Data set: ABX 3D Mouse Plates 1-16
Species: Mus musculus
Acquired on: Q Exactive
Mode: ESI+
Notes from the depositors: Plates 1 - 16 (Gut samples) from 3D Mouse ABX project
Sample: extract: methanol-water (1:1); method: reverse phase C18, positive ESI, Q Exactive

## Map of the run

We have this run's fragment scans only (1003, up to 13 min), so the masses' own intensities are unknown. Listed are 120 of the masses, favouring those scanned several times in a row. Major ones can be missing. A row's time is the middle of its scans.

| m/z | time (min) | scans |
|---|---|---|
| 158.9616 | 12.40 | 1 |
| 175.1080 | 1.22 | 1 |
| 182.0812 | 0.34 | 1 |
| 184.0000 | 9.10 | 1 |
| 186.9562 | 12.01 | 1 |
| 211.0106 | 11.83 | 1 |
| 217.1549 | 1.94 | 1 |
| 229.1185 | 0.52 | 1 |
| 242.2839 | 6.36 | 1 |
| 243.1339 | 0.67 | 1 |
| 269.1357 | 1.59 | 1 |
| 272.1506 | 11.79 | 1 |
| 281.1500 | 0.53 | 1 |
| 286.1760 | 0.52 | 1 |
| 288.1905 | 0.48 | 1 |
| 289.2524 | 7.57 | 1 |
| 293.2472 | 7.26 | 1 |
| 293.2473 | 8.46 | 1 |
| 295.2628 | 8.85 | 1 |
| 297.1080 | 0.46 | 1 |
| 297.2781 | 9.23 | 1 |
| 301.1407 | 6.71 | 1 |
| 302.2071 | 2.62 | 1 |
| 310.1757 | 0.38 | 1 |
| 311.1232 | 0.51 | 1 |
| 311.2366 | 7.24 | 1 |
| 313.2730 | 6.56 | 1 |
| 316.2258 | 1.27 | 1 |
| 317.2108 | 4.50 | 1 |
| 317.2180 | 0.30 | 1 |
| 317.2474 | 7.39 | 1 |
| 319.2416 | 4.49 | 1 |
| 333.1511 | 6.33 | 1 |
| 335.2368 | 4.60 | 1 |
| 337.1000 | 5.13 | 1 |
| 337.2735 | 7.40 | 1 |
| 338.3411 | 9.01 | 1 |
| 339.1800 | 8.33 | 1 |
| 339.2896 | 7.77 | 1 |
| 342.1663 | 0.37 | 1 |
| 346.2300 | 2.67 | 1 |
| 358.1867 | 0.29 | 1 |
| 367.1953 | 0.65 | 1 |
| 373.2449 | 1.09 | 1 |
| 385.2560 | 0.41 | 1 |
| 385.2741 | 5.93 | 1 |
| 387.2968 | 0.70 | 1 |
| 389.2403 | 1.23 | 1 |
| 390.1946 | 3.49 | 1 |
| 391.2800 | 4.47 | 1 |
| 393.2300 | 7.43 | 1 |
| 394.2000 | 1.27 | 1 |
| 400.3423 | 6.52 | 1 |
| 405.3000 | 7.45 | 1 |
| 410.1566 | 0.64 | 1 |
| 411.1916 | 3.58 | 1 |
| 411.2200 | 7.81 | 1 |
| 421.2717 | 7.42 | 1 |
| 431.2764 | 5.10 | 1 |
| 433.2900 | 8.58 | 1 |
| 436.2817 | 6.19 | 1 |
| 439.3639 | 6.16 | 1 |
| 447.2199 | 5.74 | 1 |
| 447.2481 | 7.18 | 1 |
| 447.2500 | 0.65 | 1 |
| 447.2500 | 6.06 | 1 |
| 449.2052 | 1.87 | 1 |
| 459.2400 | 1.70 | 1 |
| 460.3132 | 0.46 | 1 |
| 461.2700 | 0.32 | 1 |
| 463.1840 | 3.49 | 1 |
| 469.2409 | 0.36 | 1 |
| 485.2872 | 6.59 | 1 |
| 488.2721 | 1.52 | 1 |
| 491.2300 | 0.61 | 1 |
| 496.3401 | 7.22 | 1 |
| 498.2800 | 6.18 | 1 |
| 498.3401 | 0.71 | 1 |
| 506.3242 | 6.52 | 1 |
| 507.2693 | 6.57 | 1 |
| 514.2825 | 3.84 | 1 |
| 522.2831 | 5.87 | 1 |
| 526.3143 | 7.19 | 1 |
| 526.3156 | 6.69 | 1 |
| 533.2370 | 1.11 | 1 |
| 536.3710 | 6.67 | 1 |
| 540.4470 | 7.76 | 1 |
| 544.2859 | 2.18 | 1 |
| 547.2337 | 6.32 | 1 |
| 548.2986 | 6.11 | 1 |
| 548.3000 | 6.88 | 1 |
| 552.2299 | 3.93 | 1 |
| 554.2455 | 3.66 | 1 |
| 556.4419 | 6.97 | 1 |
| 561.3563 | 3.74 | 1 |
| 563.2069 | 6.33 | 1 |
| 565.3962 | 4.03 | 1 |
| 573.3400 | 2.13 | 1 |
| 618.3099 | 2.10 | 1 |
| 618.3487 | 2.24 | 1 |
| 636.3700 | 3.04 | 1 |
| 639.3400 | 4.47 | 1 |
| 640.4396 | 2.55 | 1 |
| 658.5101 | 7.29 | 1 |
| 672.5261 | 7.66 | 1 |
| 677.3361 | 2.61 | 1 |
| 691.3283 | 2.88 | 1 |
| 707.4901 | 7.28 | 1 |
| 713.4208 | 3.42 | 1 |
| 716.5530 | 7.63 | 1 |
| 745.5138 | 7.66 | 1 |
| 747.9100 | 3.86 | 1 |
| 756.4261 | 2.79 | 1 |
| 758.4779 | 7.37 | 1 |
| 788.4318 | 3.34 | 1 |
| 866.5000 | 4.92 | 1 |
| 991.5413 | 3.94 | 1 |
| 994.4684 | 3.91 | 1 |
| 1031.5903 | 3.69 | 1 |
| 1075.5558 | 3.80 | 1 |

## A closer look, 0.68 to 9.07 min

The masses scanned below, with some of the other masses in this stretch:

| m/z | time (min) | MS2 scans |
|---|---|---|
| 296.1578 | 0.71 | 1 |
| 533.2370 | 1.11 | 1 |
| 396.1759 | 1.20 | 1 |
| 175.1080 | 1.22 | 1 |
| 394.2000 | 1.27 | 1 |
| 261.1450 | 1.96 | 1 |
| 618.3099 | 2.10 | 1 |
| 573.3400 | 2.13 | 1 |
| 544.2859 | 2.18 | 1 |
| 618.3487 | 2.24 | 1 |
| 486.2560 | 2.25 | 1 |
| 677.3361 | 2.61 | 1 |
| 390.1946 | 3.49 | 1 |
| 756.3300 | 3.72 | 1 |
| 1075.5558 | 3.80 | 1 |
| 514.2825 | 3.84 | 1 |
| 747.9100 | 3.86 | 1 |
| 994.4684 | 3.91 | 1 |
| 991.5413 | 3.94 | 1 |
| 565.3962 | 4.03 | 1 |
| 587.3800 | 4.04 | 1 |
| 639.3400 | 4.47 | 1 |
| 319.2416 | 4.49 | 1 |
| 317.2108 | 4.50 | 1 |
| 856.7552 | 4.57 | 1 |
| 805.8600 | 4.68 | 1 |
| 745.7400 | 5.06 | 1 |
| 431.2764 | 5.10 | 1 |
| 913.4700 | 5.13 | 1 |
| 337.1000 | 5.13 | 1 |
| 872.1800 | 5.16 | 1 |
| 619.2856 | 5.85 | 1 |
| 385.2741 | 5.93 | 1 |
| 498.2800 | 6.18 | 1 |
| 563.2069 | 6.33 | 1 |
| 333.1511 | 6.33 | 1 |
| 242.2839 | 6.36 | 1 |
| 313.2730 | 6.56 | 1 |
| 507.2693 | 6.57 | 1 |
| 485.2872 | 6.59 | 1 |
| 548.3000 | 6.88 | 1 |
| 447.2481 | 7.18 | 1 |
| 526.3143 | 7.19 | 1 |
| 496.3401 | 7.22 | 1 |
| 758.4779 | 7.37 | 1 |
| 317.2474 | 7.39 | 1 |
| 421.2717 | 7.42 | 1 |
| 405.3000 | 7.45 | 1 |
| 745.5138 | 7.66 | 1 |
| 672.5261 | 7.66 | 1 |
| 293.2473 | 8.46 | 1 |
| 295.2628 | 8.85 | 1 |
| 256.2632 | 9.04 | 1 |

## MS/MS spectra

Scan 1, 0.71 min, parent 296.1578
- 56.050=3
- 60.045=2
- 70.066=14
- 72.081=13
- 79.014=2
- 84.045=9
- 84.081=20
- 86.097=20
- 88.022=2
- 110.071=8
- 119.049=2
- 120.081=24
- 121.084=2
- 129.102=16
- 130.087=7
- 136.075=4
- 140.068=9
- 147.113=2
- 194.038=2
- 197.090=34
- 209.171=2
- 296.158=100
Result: Ion C12H23N3NaO4+, likely [M+Na]+ of C12H23N3O4; structure open. This ion alone may not settle the call.
Peaks:
56.050 C3H6N+
60.045 C2H6NO+
70.066 C4H8N+
72.081 C4H10N+
84.045 C4H6NO+
84.081 C5H10N+
86.097 C5H12N+
110.071 C5H8N3+
119.049 C8H7O+
120.081 C8H10N+
129.102 C6H13N2O+
130.087 C6H12NO2+
136.075 C8H10NO+
140.068 C5H11NNaO2+
147.113 C6H15N2O2+
197.090 C7H14N2NaO3+
296.158 precursor

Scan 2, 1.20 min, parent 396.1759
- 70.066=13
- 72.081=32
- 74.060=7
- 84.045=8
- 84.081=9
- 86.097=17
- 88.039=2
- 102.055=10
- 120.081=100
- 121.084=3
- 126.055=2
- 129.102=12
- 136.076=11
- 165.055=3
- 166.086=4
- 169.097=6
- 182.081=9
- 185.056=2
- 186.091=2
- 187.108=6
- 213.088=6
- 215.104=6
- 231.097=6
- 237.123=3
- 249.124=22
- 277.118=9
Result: Ion C18H26N3O7+, likely [M+H]+ of C18H25N3O7; structure open.
Structure candidates for C18H25N3O7 [M+H]+, most likely first:
Val-Asp-Tyr, CC(C)C(N)C(=O)NC(CC(=O)O)C(=O)NC(Cc1ccc(O)cc1)C(=O)O: 49%
other: 51%
Peaks:
70.066 C4H8N+
72.081 C4H10N+
74.060 C3H8NO+
84.045 C4H6NO+
84.081 C5H10N+
86.097 C5H12N+
102.055 C4H8NO2+
120.081 C8H10N+
129.102 C6H13N2O+
136.076 C8H10NO+
169.097 C8H13N2O2+
182.081 C9H12NO3+
187.108 C8H15N2O3+
215.104 C9H15N2O4+
231.097 C9H15N2O5+
249.124 C13H17N2O3+
277.118 C14H17N2O4+

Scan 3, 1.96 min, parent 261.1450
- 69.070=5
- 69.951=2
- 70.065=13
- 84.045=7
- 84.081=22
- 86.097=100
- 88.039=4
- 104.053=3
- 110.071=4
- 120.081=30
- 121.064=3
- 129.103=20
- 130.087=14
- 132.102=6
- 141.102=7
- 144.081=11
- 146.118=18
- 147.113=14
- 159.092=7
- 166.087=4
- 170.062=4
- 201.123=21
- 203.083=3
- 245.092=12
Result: Tentatively gamma-Glutamylleucine, CC(C)CC(NC(=O)CCC(N)C(=O)O)C(=O)O or a related isomer (C11H20N2O5, [M+H]+). This scan alone may not settle the call.
Peaks:
69.070 C5H9+
70.065 C4H8N+
84.045 C4H6NO+
84.081 C5H10N+
86.097 C5H12N+
88.039 C3H6NO2+
120.081 C8H10N+
129.103 C6H13N2O+
130.087 C6H12NO2+
132.102 C6H14NO2+
141.102 C7H13N2O+
144.081 C10H10N+
146.118 C7H16NO2+
147.113 C6H15N2O2+
159.092 C10H11N2+
166.087 C9H12NO2+
201.123 C9H17N2O3+

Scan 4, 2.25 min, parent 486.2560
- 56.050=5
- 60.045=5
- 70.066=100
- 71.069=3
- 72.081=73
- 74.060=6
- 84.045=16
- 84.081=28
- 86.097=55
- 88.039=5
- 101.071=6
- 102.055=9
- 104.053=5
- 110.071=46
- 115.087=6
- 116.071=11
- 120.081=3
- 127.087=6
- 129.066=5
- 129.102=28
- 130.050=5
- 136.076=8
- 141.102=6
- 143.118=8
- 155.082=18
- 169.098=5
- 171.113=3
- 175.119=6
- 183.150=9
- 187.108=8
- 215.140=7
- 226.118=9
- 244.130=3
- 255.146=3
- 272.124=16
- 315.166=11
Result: Low-mass fragments fit 169.098 C8H13N2O2+, 155.082 C7H11N2O2+, 143.118 C7H15N2O+, 141.102 C7H13N2O+, 136.076 C8H10NO+, 130.050 C5H8NO3+, 129.102 C6H13N2O+, 129.066 C5H9N2O2+, 127.087 C6H11N2O+, 116.071 C5H10NO2+, 115.087 C5H11N2O+, 110.071 C5H8N3+, 102.055 C4H8NO2+, 101.071 C4H9N2O+, 86.097 C5H12N+, 84.081 C5H10N+, 84.045 C4H6NO+, 74.060 C3H8NO+, 72.081 C4H10N+, 70.066 C4H8N+, 60.045 C2H6NO+. Ranked ion formulas (unconfirmed): C21H36N5O8+ 0.22. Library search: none.

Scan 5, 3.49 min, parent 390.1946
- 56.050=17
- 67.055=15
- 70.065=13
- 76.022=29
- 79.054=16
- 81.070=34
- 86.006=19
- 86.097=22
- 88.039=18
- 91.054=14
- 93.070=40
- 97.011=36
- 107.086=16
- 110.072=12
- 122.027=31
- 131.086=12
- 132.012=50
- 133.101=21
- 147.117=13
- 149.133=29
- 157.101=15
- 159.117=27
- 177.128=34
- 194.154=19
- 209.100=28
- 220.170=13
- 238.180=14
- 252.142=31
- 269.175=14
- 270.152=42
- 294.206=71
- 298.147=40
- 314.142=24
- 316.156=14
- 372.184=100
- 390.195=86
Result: Tentative composition C18H32NO6S+.
Peaks:
56.050 C3H6N+
67.055 C5H7+
70.065 C4H8N+
76.022 C2H6NS+
79.054 C6H7+
81.070 C6H9+
86.006 C3H4NS+
86.097 C5H12N+
88.039 C3H6NO2+
91.054 C7H7+
93.070 C7H9+
97.011 C5H5S+
107.086 C8H11+
122.027 C3H8NO2S+
131.086 C10H11+
132.012 C4H6NO2S+
133.101 C10H13+
147.117 C11H15+
149.133 C11H17+
157.101 C12H13+
159.117 C12H15+
177.128 C12H17O+
194.154 C12H20NO+
209.100 C12H17OS+
220.170 C14H22NO+
238.180 C14H24NO2+
252.142 C14H22NOS+
269.175 C15H25O4+
270.152 C14H24NO2S+
294.206 C17H28NO3+
298.147 C15H24NO3S+
314.142 C15H24NO4S+
372.184 C18H30NO5S+
390.195 precursor

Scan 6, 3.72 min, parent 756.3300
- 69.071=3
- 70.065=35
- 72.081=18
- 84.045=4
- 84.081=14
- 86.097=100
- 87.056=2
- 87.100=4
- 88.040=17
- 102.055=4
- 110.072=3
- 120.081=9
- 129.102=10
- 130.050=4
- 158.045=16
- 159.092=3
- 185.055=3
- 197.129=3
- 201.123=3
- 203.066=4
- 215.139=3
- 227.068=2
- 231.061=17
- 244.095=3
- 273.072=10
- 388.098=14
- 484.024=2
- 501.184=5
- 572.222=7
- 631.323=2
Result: Low-mass fragments fit 129.102 C6H13N2O+, 120.081 C8H10N+, 88.040 C3H6NO2+, 86.097 C5H12N+, 84.081 C5H10N+, 72.081 C4H10N+, 70.065 C4H8N+. No confident formula. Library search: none.

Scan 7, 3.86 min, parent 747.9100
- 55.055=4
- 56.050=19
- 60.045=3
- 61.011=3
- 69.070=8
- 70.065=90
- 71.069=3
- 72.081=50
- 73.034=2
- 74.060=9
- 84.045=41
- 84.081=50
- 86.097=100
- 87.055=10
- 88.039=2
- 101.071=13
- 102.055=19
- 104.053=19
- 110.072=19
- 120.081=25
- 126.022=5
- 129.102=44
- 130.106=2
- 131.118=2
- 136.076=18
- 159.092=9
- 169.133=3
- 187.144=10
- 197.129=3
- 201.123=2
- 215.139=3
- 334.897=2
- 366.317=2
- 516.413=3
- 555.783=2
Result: Low-mass fragments fit 159.092 C10H11N2+, 136.076 C8H10NO+, 129.102 C6H13N2O+, 120.081 C8H10N+, 110.072 C5H8N3+, 102.055 C4H8NO2+, 101.071 C4H9N2O+, 87.055 C3H7N2O+, 86.097 C5H12N+, 84.081 C5H10N+, 84.045 C4H6NO+, 74.060 C3H8NO+, 72.081 C4H10N+, 70.065 C4H8N+, 69.070 C5H9+, 56.050 C3H6N+. No confident formula. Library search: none.

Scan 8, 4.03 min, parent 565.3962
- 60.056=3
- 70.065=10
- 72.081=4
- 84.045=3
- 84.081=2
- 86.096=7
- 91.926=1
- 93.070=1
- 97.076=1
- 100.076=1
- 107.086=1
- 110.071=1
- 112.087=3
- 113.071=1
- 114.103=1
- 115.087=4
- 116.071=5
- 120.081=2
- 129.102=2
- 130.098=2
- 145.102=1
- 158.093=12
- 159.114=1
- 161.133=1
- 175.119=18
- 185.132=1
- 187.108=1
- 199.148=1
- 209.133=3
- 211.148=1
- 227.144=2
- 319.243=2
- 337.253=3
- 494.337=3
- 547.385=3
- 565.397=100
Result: Tentative: Arg-CA (C30H52N4O6, [M+H]+), CC(CCC(=O)NC(CCCN=C(N)N)C(=O)O)C1CCC2C3C(O)CC4CC(O)CCC4(C)C3CC(O)C12C, or a close isomer.
Peaks:
70.065 C4H8N+
72.081 C4H10N+
93.070 C7H9+
97.076 C5H9N2+
100.076 C5H10NO+
107.086 C8H11+
112.087 C5H10N3+
113.071 C5H9N2O+
114.103 C5H12N3+
115.087 C5H11N2O+
116.071 C5H10NO2+
130.098 C5H12N3O+
145.102 C11H13+
158.093 C6H12N3O2+
161.133 C12H17+
175.119 C6H15N4O2+
185.132 C14H17+
199.148 C15H19+
209.133 C16H17+
211.148 C16H19+
227.144 C16H19O+
494.337 C30H44N3O3+
547.385 C30H51N4O5+
565.397 precursor

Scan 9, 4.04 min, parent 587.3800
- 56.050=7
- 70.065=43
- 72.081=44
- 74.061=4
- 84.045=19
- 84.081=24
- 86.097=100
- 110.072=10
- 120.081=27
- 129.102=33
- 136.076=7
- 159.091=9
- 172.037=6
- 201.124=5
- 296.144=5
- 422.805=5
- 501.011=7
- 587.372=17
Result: Elutes with scan 8, and the two masses fit one molecule, C30H52N4O6, as [M+H]+ there and [M+Na]+ here. Without that clue: Composition C32H51N4O6+; not identified further. This ion alone may not settle the call.
Peaks:
56.050 C3H6N+
70.065 C4H8N+
72.081 C4H10N+
74.061 C3H8NO+
84.045 C4H6NO+
84.081 C5H10N+
86.097 C5H12N+
110.072 C5H8N3+
120.081 C8H10N+
129.102 C6H13N2O+
136.076 C8H10NO+
159.091 C10H11N2+
201.124 C9H17N2O3+
296.144 C22H18N+

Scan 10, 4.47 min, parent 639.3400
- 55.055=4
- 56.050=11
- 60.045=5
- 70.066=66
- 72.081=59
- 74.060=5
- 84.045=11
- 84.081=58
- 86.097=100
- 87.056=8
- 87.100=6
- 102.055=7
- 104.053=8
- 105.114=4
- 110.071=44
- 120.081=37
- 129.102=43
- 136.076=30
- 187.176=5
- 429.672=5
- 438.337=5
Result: Low-mass fragments fit 136.076 C8H10NO+, 129.102 C6H13N2O+, 120.081 C8H10N+, 110.071 C5H8N3+, 102.055 C4H8NO2+, 87.056 C3H7N2O+, 86.097 C5H12N+, 84.081 C5H10N+, 84.045 C4H6NO+, 74.060 C3H8NO+, 72.081 C4H10N+, 70.066 C4H8N+, 60.045 C2H6NO+, 56.050 C3H6N+. No confident formula. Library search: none.

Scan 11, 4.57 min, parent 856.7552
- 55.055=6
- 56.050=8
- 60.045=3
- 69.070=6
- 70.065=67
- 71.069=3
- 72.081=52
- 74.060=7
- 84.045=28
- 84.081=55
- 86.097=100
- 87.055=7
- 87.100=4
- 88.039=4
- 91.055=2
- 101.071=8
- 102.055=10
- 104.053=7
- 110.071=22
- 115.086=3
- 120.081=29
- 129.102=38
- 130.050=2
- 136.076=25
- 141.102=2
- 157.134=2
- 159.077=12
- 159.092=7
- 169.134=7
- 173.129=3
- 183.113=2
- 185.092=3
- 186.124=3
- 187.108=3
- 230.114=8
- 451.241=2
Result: Low-mass fragments fit 169.134 C9H17N2O+, 159.092 C10H11N2+, 159.077 C6H11N2O3+, 136.076 C8H10NO+, 129.102 C6H13N2O+, 120.081 C8H10N+, 110.071 C5H8N3+, 102.055 C4H8NO2+, 101.071 C4H9N2O+, 87.055 C3H7N2O+, 86.097 C5H12N+, 84.081 C5H10N+, 84.045 C4H6NO+, 74.060 C3H8NO+, 72.081 C4H10N+, 70.065 C4H8N+, 69.070 C5H9+, 56.050 C3H6N+, 55.055 C4H7+. No confident formula. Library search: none.

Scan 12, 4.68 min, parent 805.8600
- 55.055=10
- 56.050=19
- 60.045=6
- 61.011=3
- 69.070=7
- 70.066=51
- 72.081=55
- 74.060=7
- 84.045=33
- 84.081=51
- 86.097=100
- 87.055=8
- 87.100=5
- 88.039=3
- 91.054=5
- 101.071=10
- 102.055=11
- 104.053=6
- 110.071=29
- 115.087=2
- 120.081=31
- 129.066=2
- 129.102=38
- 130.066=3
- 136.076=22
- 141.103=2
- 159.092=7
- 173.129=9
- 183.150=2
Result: Low-mass fragments fit 173.129 C8H17N2O2+, 159.092 C10H11N2+, 136.076 C8H10NO+, 129.102 C6H13N2O+, 120.081 C8H10N+, 110.071 C5H8N3+, 102.055 C4H8NO2+, 101.071 C4H9N2O+, 91.054 C7H7+, 87.055 C3H7N2O+, 86.097 C5H12N+, 84.081 C5H10N+, 84.045 C4H6NO+, 74.060 C3H8NO+, 72.081 C4H10N+, 70.066 C4H8N+, 69.070 C5H9+, 60.045 C2H6NO+, 56.050 C3H6N+, 55.055 C4H7+. No confident formula. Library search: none.

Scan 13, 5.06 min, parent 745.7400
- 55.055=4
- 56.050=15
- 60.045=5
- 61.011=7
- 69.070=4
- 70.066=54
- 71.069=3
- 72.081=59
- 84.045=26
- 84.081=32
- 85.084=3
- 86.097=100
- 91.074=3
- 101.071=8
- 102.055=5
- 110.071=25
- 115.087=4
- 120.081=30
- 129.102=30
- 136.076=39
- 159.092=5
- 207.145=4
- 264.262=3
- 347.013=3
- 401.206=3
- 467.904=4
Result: Low-mass fragments fit 159.092 C10H11N2+, 136.076 C8H10NO+, 129.102 C6H13N2O+, 120.081 C8H10N+, 110.071 C5H8N3+, 101.071 C4H9N2O+, 86.097 C5H12N+, 84.081 C5H10N+, 84.045 C4H6NO+, 72.081 C4H10N+, 70.066 C4H8N+, 60.045 C2H6NO+, 56.050 C3H6N+. No confident formula. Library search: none.

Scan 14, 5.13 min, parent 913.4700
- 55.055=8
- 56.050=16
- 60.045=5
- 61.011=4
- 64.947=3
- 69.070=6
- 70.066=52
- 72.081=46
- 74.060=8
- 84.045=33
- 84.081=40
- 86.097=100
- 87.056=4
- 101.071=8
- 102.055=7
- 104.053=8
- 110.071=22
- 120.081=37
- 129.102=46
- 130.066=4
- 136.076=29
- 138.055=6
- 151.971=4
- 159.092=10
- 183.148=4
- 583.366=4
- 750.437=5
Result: Low-mass fragments fit 159.092 C10H11N2+, 138.055 C7H8NO2+, 136.076 C8H10NO+, 129.102 C6H13N2O+, 120.081 C8H10N+, 110.071 C5H8N3+, 102.055 C4H8NO2+, 101.071 C4H9N2O+, 86.097 C5H12N+, 84.081 C5H10N+, 84.045 C4H6NO+, 74.060 C3H8NO+, 72.081 C4H10N+, 70.066 C4H8N+, 69.070 C5H9+, 56.050 C3H6N+, 55.055 C4H7+. No confident formula. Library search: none.

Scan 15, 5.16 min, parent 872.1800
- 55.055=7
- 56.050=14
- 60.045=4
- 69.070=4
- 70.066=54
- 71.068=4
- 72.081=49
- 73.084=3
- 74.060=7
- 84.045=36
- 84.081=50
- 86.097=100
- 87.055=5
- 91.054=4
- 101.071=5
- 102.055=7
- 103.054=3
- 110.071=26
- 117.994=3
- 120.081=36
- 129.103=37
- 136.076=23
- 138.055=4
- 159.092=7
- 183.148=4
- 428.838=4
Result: Low-mass fragments fit 159.092 C10H11N2+, 136.076 C8H10NO+, 129.103 C6H13N2O+, 120.081 C8H10N+, 110.071 C5H8N3+, 102.055 C4H8NO2+, 101.071 C4H9N2O+, 87.055 C3H7N2O+, 86.097 C5H12N+, 84.081 C5H10N+, 84.045 C4H6NO+, 74.060 C3H8NO+, 72.081 C4H10N+, 70.066 C4H8N+, 56.050 C3H6N+, 55.055 C4H7+. No confident formula. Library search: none.

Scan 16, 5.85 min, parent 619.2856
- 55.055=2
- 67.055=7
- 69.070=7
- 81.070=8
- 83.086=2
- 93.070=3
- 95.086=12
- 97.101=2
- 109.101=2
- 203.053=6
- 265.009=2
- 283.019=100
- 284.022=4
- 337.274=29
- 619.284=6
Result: Lipid LPI 18:2 (C27H49O12P, [M+Na]+); chains and positions are not fixed.
Peaks:
67.055 C5H7+
69.070 C5H9+
81.070 C6H9+
95.086 C7H11+
203.053 C6H12NaO6+
283.019 C6H13NaO9P+
337.274 C21H37O3+
619.284 precursor

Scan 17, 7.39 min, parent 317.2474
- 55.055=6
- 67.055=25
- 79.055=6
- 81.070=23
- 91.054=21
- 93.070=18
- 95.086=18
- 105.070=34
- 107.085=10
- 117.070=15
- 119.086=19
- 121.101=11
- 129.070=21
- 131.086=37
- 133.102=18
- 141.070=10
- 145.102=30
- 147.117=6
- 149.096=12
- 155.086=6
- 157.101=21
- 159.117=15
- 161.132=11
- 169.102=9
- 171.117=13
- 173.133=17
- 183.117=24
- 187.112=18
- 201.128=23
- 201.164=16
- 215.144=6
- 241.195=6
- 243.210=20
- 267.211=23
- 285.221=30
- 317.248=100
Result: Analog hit: FA 20:4;O | [M+H-H2O]+ | delta +14.0157 | +CH2. That gives C21H33O2+. Probably one more CH2 (methylated form or homolog); the site is not known. The scaffold is a hypothesis.
Peaks:
55.055 C4H7+
67.055 C5H7+
79.055 C6H7+
81.070 C6H9+
91.054 C7H7+
93.070 C7H9+
95.086 C7H11+
105.070 C8H9+
107.085 C8H11+
117.070 C9H9+
119.086 C9H11+
121.101 C9H13+
129.070 C10H9+
131.086 C10H11+
133.102 C10H13+
141.070 C11H9+
145.102 C11H13+
147.117 C11H15+
149.096 C10H13O+
155.086 C12H11+
157.101 C12H13+
159.117 C12H15+
161.132 C12H17+
169.102 C13H13+
171.117 C13H15+
173.133 C13H17+
187.112 C13H15O+
201.128 C14H17O+
201.164 C15H21+
215.144 C15H19O+
243.210 C18H27+
267.211 C20H27+
285.221 C20H29O+
317.248 precursor

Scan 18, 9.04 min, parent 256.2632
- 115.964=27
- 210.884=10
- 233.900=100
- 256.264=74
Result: Tentative composition C16H34NO+. This ion alone may not settle the call. Much of the strong signal is not assigned to this ion.

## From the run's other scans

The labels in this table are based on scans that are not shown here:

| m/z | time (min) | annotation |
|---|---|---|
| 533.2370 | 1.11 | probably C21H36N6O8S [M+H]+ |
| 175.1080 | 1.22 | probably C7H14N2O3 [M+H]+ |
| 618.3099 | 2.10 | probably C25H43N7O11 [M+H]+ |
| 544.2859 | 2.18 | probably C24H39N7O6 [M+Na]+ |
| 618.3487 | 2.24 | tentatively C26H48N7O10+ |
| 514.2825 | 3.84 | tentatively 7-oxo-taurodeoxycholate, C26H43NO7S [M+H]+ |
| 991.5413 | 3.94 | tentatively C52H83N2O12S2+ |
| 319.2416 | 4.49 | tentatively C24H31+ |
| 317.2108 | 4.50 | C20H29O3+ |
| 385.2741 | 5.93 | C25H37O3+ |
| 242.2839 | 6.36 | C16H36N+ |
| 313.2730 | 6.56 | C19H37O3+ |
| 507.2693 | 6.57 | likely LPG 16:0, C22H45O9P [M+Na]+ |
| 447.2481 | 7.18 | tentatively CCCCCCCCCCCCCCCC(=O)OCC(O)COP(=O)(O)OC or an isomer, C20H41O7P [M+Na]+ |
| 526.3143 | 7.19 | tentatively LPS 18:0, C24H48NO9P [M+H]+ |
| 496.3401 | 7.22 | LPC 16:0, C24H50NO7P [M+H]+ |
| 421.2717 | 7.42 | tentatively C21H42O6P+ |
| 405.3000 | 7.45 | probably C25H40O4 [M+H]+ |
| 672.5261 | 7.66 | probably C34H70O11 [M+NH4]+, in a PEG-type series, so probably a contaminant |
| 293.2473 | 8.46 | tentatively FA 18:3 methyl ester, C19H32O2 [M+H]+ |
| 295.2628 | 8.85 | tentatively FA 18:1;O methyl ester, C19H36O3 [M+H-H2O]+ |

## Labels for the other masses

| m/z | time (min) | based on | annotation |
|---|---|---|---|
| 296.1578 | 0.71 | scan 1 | probably C12H23N3O4 [M+Na]+ |
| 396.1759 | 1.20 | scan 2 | probably C18H25N3O7 [M+H]+ |
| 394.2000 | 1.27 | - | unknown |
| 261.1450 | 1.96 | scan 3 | tentatively gamma-Glutamylleucine or an isomer, C11H20N2O5 [M+H]+ |
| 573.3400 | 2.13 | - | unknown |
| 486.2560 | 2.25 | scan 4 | unknown |
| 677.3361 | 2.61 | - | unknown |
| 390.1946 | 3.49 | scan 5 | tentatively C18H32NO6S+ |
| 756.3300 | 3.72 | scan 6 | unknown |
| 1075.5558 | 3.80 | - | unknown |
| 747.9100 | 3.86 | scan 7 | unknown |
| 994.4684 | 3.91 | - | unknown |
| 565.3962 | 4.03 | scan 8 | tentatively Arg-CA or an isomer, C30H52N4O6 [M+H]+ |
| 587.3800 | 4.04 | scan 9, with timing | probably C32H51N4O6+, though it may just be [M+Na]+ of the molecule that gives 565.3962 (tentatively Arg-CA or an isomer) |
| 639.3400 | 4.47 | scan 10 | unknown |
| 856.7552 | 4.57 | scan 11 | unknown |
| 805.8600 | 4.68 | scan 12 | unknown |
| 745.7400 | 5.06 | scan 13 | unknown |
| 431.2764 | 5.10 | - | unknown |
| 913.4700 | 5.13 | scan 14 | unknown |
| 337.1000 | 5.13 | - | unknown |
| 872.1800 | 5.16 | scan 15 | unknown |
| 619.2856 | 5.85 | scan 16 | LPI 18:2, C27H49O12P [M+Na]+ |
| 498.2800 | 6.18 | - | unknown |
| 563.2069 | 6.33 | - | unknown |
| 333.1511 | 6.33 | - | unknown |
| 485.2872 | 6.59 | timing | probably [M+H]+ of the molecule that gives 507.2693 (likely LPG 16:0) |
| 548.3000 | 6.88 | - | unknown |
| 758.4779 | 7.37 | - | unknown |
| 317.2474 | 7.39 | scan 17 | C21H33O2+ |
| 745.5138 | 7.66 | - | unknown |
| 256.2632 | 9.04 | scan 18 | tentatively C16H34NO+ (the spectrum may be mixed) |

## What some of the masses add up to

- At 6.57 min, 2 masses probably come from one molecule, likely LPG 16:0 (C22H45O9P): 507.2693 [M+Na]+ and 485.2872 [M+H]+.